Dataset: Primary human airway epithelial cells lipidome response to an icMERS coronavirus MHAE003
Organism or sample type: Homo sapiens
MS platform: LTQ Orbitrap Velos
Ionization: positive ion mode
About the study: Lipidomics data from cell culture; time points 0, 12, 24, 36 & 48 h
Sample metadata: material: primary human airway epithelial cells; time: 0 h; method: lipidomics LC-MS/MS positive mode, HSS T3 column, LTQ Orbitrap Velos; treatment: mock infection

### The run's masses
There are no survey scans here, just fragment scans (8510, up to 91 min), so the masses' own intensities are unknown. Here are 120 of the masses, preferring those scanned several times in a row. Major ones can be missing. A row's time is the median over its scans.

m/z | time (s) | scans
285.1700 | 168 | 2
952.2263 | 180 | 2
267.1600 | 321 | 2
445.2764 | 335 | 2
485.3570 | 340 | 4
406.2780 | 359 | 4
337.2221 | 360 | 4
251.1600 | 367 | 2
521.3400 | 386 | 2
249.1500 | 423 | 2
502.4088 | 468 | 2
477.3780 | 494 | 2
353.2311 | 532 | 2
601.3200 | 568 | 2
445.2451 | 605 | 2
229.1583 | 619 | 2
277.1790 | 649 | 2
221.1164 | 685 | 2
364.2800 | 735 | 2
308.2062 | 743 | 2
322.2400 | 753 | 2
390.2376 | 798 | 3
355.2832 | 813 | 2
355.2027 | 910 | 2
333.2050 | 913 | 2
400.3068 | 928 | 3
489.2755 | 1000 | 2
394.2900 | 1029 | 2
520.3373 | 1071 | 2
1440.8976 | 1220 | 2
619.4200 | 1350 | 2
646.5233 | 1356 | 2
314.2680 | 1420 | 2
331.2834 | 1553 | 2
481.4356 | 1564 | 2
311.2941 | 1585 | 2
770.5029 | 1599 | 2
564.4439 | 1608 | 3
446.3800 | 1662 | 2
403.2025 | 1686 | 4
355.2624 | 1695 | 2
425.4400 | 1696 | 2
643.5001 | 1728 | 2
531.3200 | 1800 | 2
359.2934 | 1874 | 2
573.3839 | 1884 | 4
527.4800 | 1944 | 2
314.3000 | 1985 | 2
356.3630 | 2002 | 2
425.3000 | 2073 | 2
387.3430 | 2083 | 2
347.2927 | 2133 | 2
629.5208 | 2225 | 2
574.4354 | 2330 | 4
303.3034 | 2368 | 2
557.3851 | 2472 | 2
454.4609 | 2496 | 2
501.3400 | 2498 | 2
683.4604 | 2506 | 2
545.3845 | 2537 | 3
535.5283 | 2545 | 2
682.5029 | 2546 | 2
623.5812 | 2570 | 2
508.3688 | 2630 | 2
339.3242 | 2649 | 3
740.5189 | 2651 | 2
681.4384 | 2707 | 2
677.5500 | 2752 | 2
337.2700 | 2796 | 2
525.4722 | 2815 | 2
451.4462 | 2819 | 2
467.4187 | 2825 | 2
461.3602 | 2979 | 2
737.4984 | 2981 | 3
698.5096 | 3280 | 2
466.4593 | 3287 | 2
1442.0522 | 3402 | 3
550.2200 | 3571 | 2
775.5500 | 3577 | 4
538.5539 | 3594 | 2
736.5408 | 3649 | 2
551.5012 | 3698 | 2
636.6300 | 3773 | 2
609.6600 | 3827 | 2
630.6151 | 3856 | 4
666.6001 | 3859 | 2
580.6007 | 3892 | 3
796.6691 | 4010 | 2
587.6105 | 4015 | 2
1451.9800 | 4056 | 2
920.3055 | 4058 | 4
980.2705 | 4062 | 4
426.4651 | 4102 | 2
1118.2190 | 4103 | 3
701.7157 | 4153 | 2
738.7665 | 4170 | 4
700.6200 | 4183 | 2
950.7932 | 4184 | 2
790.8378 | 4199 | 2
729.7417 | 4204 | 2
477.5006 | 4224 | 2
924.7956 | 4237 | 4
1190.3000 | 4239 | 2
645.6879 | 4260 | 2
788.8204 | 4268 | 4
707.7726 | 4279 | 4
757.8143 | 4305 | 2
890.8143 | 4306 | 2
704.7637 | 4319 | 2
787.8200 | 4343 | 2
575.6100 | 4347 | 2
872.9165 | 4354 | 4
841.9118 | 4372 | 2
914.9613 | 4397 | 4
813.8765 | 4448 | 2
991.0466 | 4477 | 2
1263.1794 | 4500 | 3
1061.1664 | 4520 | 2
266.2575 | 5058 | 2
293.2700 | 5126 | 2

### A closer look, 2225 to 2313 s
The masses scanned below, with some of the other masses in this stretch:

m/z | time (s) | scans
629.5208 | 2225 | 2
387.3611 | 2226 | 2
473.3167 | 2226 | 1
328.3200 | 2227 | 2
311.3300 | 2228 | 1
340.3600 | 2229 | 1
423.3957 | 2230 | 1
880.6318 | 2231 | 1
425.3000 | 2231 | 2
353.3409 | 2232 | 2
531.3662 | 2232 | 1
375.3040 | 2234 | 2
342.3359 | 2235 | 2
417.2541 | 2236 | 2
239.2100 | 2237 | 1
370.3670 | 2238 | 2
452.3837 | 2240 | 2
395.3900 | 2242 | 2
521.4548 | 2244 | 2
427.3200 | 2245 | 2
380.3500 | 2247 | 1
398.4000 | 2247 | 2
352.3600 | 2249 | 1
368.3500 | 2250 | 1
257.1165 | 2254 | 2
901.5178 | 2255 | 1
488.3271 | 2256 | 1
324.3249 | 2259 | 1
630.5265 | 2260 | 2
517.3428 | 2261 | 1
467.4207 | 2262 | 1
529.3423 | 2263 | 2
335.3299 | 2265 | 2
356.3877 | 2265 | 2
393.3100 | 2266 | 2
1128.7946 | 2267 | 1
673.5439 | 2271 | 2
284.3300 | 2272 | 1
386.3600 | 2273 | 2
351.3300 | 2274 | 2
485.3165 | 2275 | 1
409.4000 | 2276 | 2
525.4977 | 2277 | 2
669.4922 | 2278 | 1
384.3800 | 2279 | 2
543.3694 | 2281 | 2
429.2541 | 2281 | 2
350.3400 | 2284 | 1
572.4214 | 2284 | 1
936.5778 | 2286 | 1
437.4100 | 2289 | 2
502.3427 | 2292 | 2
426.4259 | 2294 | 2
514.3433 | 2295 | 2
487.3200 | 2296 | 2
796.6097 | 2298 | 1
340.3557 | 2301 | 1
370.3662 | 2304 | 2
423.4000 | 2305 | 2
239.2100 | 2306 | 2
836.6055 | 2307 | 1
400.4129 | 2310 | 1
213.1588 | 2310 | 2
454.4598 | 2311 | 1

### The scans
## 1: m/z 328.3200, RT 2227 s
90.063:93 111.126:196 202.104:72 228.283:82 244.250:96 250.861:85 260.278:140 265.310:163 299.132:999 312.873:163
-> The ion is C20H42NO2+. Much of the strong signal is not assigned to this ion.

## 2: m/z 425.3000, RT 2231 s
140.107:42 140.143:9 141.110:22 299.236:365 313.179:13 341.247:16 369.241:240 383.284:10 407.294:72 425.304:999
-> Ion formula probably C28H41O3+. A better scan would help confirm this. Estimated probability 0.78.
Peak formulas, by exact mass: 299.236 = C21H31O+; 341.247 = C23H33O2+; 369.241 = C24H33O3+; 407.294 = C28H39O2+; 425.304 = C28H41O3+ (precursor)

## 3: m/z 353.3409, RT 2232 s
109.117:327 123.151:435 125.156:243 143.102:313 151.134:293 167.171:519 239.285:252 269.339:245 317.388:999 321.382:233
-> The ion is C23H45O2+. A better scan would help confirm this. Much of the strong signal is not assigned to this ion.

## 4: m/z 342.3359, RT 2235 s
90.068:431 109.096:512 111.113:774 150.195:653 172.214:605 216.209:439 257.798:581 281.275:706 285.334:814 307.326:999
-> Ion formula probably C21H44NO2+. Much of the strong signal is not assigned to this ion.

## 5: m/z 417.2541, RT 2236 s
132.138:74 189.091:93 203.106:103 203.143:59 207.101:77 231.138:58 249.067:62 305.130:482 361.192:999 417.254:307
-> Mass differences fit C4H8 to 361.192. Fragments with one fitting formula: 132.138 C7H18NO+.

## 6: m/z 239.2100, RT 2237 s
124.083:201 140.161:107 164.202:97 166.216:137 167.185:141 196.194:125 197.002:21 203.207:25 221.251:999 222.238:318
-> Ion formula probably C14H27N2O+. A better scan would help confirm this. Much of the strong signal is not assigned to this ion.

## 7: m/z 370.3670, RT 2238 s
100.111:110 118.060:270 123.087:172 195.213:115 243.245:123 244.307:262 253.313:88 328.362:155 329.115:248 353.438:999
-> Ion formula probably C23H48NO2+. A better scan would help confirm this. Much of the strong signal is not assigned to this ion.

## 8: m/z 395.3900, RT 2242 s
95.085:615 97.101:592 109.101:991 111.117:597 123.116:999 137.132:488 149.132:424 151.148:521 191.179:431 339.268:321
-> C26H51O2+; most likely C26H50O2 as [M+H]+. No structure assigned. Estimated probability 0.80.
Peak formulas, by exact mass: 95.085 = C7H11+; 97.101 = C7H13+; 109.101 = C8H13+; 111.117 = C8H15+; 123.116 = C9H15+; 137.132 = C10H17+; 149.132 = C11H17+; 151.148 = C11H19+; 191.179 = C14H23+

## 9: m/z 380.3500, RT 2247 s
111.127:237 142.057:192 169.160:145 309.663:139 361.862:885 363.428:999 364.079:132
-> Ion formula probably C24H46NO2+. Another ion of the same compound would help confirm this. Much of the strong signal is not assigned to this ion.

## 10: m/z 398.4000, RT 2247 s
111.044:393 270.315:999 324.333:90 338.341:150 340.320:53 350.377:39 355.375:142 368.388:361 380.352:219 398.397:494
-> C25H52NO2+; most likely C25H51NO2 as [M+H]+. No structure assigned. Estimated probability 0.74.
Peak formulas, by exact mass: 270.315 = C18H40N+; 338.341 = C22H44NO+; 340.320 = C21H42NO2+; 368.388 = C24H50NO+; 398.397 = C25H52NO2+ (precursor)

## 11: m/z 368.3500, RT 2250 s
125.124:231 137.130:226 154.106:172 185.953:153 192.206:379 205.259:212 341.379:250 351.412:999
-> Ion formula probably C23H46NO2+. Much of the strong signal is not assigned to this ion.

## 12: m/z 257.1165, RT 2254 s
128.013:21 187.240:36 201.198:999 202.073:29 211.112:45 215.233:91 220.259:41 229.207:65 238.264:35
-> Ion formula probably C16H17O3+. A better scan would help confirm this. Much of the strong signal is not assigned to this ion.

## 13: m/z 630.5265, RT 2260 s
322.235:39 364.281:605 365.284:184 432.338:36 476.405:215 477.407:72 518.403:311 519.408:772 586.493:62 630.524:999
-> Reads as inorganic or metal-containing ion. A better scan would help confirm this. Estimated probability 0.78.

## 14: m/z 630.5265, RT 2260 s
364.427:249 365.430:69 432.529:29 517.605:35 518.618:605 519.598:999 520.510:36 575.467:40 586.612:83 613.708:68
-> Reads as inorganic or metal-containing ion. Estimated probability 0.80.

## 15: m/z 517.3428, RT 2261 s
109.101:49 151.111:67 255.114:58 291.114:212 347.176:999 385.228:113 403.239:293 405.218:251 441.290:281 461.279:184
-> Ion formula probably C31H50O4P+. Estimated probability 0.55.
Peak formulas, by exact mass: 109.101 = C8H13+; 151.111 = C10H15O+; 255.114 = C13H20O3P+; 291.114 = C16H20O3P+; 347.176 = C20H28O3P+; 403.239 = C24H36O3P+; 405.218 = C23H34O4P+; 461.279 = C27H42O4P+

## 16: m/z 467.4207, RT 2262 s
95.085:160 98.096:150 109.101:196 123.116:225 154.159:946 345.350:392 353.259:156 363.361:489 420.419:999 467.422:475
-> Fragments with one fitting formula: 154.159 C10H20N+, 123.116 C9H15+, 109.101 C8H13+, 98.096 C6H12N+, 95.085 C7H11+. Candidate ion formulas, none certain: C28H55N2O3+, score 0.40.

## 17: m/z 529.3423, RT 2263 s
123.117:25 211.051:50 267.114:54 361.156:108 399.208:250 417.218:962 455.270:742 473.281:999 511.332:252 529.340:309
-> Mass differences fit H2O to 511.332, C4H8 to 473.281. Candidate ion formulas, none certain: C32H50O4P+, score 0.47; C34H45N2O3+, score 0.17; C31H49N2O3S+, score 0.10.

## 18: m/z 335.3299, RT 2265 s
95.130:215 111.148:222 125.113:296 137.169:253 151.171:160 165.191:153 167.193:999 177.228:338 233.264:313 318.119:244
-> The ion is C23H43O+. A better scan would help confirm this. Much of the strong signal is not assigned to this ion.

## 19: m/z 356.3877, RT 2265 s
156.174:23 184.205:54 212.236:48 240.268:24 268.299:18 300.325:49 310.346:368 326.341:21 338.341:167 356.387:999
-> Ion formula probably C23H50NO+. Estimated probability 0.86.
Peak formulas, by exact mass: 156.174 = C10H22N+; 184.205 = C12H26N+; 212.236 = C14H30N+; 240.268 = C16H34N+; 268.299 = C18H38N+; 300.325 = C19H42NO+; 310.346 = C21H44N+; 326.341 = C21H44NO+; 356.387 = C23H50NO+ (precursor)

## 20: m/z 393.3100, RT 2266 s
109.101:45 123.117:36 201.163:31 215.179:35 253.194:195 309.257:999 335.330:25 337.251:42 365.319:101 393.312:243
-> Candidate ion formulas, none certain: C23H41N2O3+, score 0.18.

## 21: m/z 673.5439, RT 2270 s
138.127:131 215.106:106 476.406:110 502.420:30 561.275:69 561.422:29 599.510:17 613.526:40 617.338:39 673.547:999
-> Mass differences fit C2H4O2 to 613.526. Fragments with one fitting formula: 138.127 C9H16N+.

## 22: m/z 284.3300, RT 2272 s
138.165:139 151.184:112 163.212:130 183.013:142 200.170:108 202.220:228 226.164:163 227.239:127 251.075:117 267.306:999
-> The ion is C19H42N+. Much of the strong signal is not assigned to this ion.

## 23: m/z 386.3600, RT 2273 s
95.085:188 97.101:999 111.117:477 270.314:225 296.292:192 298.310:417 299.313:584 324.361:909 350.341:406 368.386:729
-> Ion formula probably C23H48NO3+. Estimated probability 0.83.
Peak formulas, by exact mass: 95.085 = C7H11+; 97.101 = C7H13+; 111.117 = C8H15+; 270.314 = C18H40N+; 296.292 = C19H38NO+; 298.310 = C19H40NO+; 324.361 = C22H46N+; 350.341 = C23H44NO+

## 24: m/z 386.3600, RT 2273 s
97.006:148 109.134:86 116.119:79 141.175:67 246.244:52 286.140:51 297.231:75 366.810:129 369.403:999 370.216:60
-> Ion formula probably C23H48NO3+. A better scan would help confirm this. Much of the strong signal is not assigned to this ion.

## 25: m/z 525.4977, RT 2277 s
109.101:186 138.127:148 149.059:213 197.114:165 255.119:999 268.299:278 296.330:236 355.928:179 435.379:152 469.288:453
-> Fragments with one fitting formula: 138.127 C9H16N+, 109.101 C8H13+.

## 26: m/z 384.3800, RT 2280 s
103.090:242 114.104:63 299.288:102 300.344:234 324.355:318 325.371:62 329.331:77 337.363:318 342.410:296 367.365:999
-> Ion formula probably C24H50NO2+. A better scan would help confirm this. Much of the strong signal is not assigned to this ion.

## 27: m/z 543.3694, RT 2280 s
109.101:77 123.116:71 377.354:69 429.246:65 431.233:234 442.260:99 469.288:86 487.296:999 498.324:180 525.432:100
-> Fragments with one fitting formula: 123.116 C9H15+, 109.101 C8H13+.

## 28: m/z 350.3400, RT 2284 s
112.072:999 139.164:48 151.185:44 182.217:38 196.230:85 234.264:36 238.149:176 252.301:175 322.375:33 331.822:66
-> Ion formula probably C23H44NO+. Another ion of the same compound would help confirm this. Much of the strong signal is not assigned to this ion.

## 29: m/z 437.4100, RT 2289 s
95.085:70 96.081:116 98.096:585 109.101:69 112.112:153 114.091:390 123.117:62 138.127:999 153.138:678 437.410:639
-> Ion formula probably C27H53N2O2+. Estimated probability 0.56.
Peak formulas, by exact mass: 95.085 = C7H11+; 96.081 = C6H10N+; 98.096 = C6H12N+; 109.101 = C8H13+; 112.112 = C7H14N+; 114.091 = C6H12NO+; 123.117 = C9H15+; 138.127 = C9H16N+; 153.138 = C9H17N2+; 437.410 = C27H53N2O2+ (precursor)

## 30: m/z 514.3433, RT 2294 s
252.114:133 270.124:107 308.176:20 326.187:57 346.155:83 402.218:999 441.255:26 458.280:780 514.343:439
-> Mass differences fit C4H8 to 458.280. Candidate ion formulas, none certain: C31H49NO3P+, score 0.10.

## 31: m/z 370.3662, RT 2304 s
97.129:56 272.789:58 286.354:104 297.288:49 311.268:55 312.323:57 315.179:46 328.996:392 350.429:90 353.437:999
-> Ion formula probably C23H48NO2+. A better scan would help confirm this. Much of the strong signal is not assigned to this ion.

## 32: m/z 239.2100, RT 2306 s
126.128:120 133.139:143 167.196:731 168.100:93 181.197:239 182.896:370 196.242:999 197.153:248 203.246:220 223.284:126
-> The ion is C14H27N2O+. A better scan would help confirm this. Much of the strong signal is not assigned to this ion.

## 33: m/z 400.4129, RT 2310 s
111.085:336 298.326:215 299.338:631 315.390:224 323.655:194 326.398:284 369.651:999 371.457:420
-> Ion formula probably C25H54NO2+. Much of the strong signal is not assigned to this ion.

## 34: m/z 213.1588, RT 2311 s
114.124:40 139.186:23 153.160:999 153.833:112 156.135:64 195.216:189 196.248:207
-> The ion is C11H21N2O2+. A better scan would help confirm this.

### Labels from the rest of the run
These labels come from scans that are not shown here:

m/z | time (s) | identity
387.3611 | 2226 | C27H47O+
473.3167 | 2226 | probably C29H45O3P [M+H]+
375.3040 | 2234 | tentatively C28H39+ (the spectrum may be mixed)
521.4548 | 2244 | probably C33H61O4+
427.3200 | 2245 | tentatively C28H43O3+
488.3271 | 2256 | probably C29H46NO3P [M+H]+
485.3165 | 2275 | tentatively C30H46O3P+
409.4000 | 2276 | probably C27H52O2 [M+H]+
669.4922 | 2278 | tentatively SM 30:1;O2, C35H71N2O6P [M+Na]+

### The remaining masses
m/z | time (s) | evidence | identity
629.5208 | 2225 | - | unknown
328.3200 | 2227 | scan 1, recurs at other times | probably C20H42NO2+ (the spectrum may be mixed) (perhaps background, or a peak's tail)
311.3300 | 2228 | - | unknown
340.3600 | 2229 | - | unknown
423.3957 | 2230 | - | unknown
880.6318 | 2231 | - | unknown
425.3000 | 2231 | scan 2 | tentatively C28H41O3+
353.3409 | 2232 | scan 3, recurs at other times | probably C23H45O2+ (the spectrum may be mixed) (perhaps background, or a peak's tail)
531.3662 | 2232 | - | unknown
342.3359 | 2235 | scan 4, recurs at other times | tentatively C21H44NO2+ (the spectrum may be mixed) (perhaps background, or a peak's tail)
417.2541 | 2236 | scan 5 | unknown
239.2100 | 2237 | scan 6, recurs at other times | tentatively C14H27N2O+ (the spectrum may be mixed) (perhaps background, or a peak's tail)
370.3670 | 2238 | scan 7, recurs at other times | tentatively C23H48NO2+ (the spectrum may be mixed) (perhaps background, or a peak's tail)
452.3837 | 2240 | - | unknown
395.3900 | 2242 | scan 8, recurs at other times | probably C26H50O2 [M+H]+ (perhaps background, or a peak's tail)
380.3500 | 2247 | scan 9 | tentatively C24H46NO2+ (the spectrum may be mixed)
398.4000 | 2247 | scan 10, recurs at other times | probably C25H51NO2 [M+H]+ (perhaps background, or a peak's tail)
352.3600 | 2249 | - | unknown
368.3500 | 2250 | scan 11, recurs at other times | tentatively C23H46NO2+ (the spectrum may be mixed) (perhaps background, or a peak's tail)
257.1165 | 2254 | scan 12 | tentatively C16H17O3+ (the spectrum may be mixed)
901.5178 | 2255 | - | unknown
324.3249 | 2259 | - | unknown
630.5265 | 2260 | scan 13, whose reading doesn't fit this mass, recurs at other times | unknown (perhaps background, or a peak's tail)
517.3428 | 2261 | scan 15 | tentatively C31H50O4P+
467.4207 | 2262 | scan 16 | unknown
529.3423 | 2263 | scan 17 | unknown
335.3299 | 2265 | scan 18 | probably C23H43O+ (the spectrum may be mixed)
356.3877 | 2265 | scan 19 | tentatively C23H50NO+
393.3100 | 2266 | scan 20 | unknown
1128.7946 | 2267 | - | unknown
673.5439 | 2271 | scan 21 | unknown
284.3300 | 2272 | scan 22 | probably C19H42N+ (the spectrum may be mixed)
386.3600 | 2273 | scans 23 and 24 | tentatively C23H48NO3+
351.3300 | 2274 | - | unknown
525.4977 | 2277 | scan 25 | unknown
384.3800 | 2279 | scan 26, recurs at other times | tentatively C24H50NO2+ (the spectrum may be mixed) (perhaps background, or a peak's tail)
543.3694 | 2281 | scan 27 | unknown
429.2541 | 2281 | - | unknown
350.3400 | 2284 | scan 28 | tentatively C23H44NO+ (the spectrum may be mixed)
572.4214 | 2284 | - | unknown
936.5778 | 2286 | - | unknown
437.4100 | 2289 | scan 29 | tentatively C27H53N2O2+
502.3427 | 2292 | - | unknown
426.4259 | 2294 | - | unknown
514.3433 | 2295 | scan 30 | unknown
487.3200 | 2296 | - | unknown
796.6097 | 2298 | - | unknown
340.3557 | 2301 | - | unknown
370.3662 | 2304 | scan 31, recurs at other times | tentatively C23H48NO2+ (the spectrum may be mixed) (perhaps background, or a peak's tail)
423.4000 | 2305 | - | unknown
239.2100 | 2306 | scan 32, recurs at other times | probably C14H27N2O+ (the spectrum may be mixed) (perhaps background, or a peak's tail)
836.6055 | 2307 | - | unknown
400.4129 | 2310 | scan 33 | tentatively C25H54NO2+ (the spectrum may be mixed)
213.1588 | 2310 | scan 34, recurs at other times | probably C11H21N2O2+ (perhaps background, or a peak's tail)
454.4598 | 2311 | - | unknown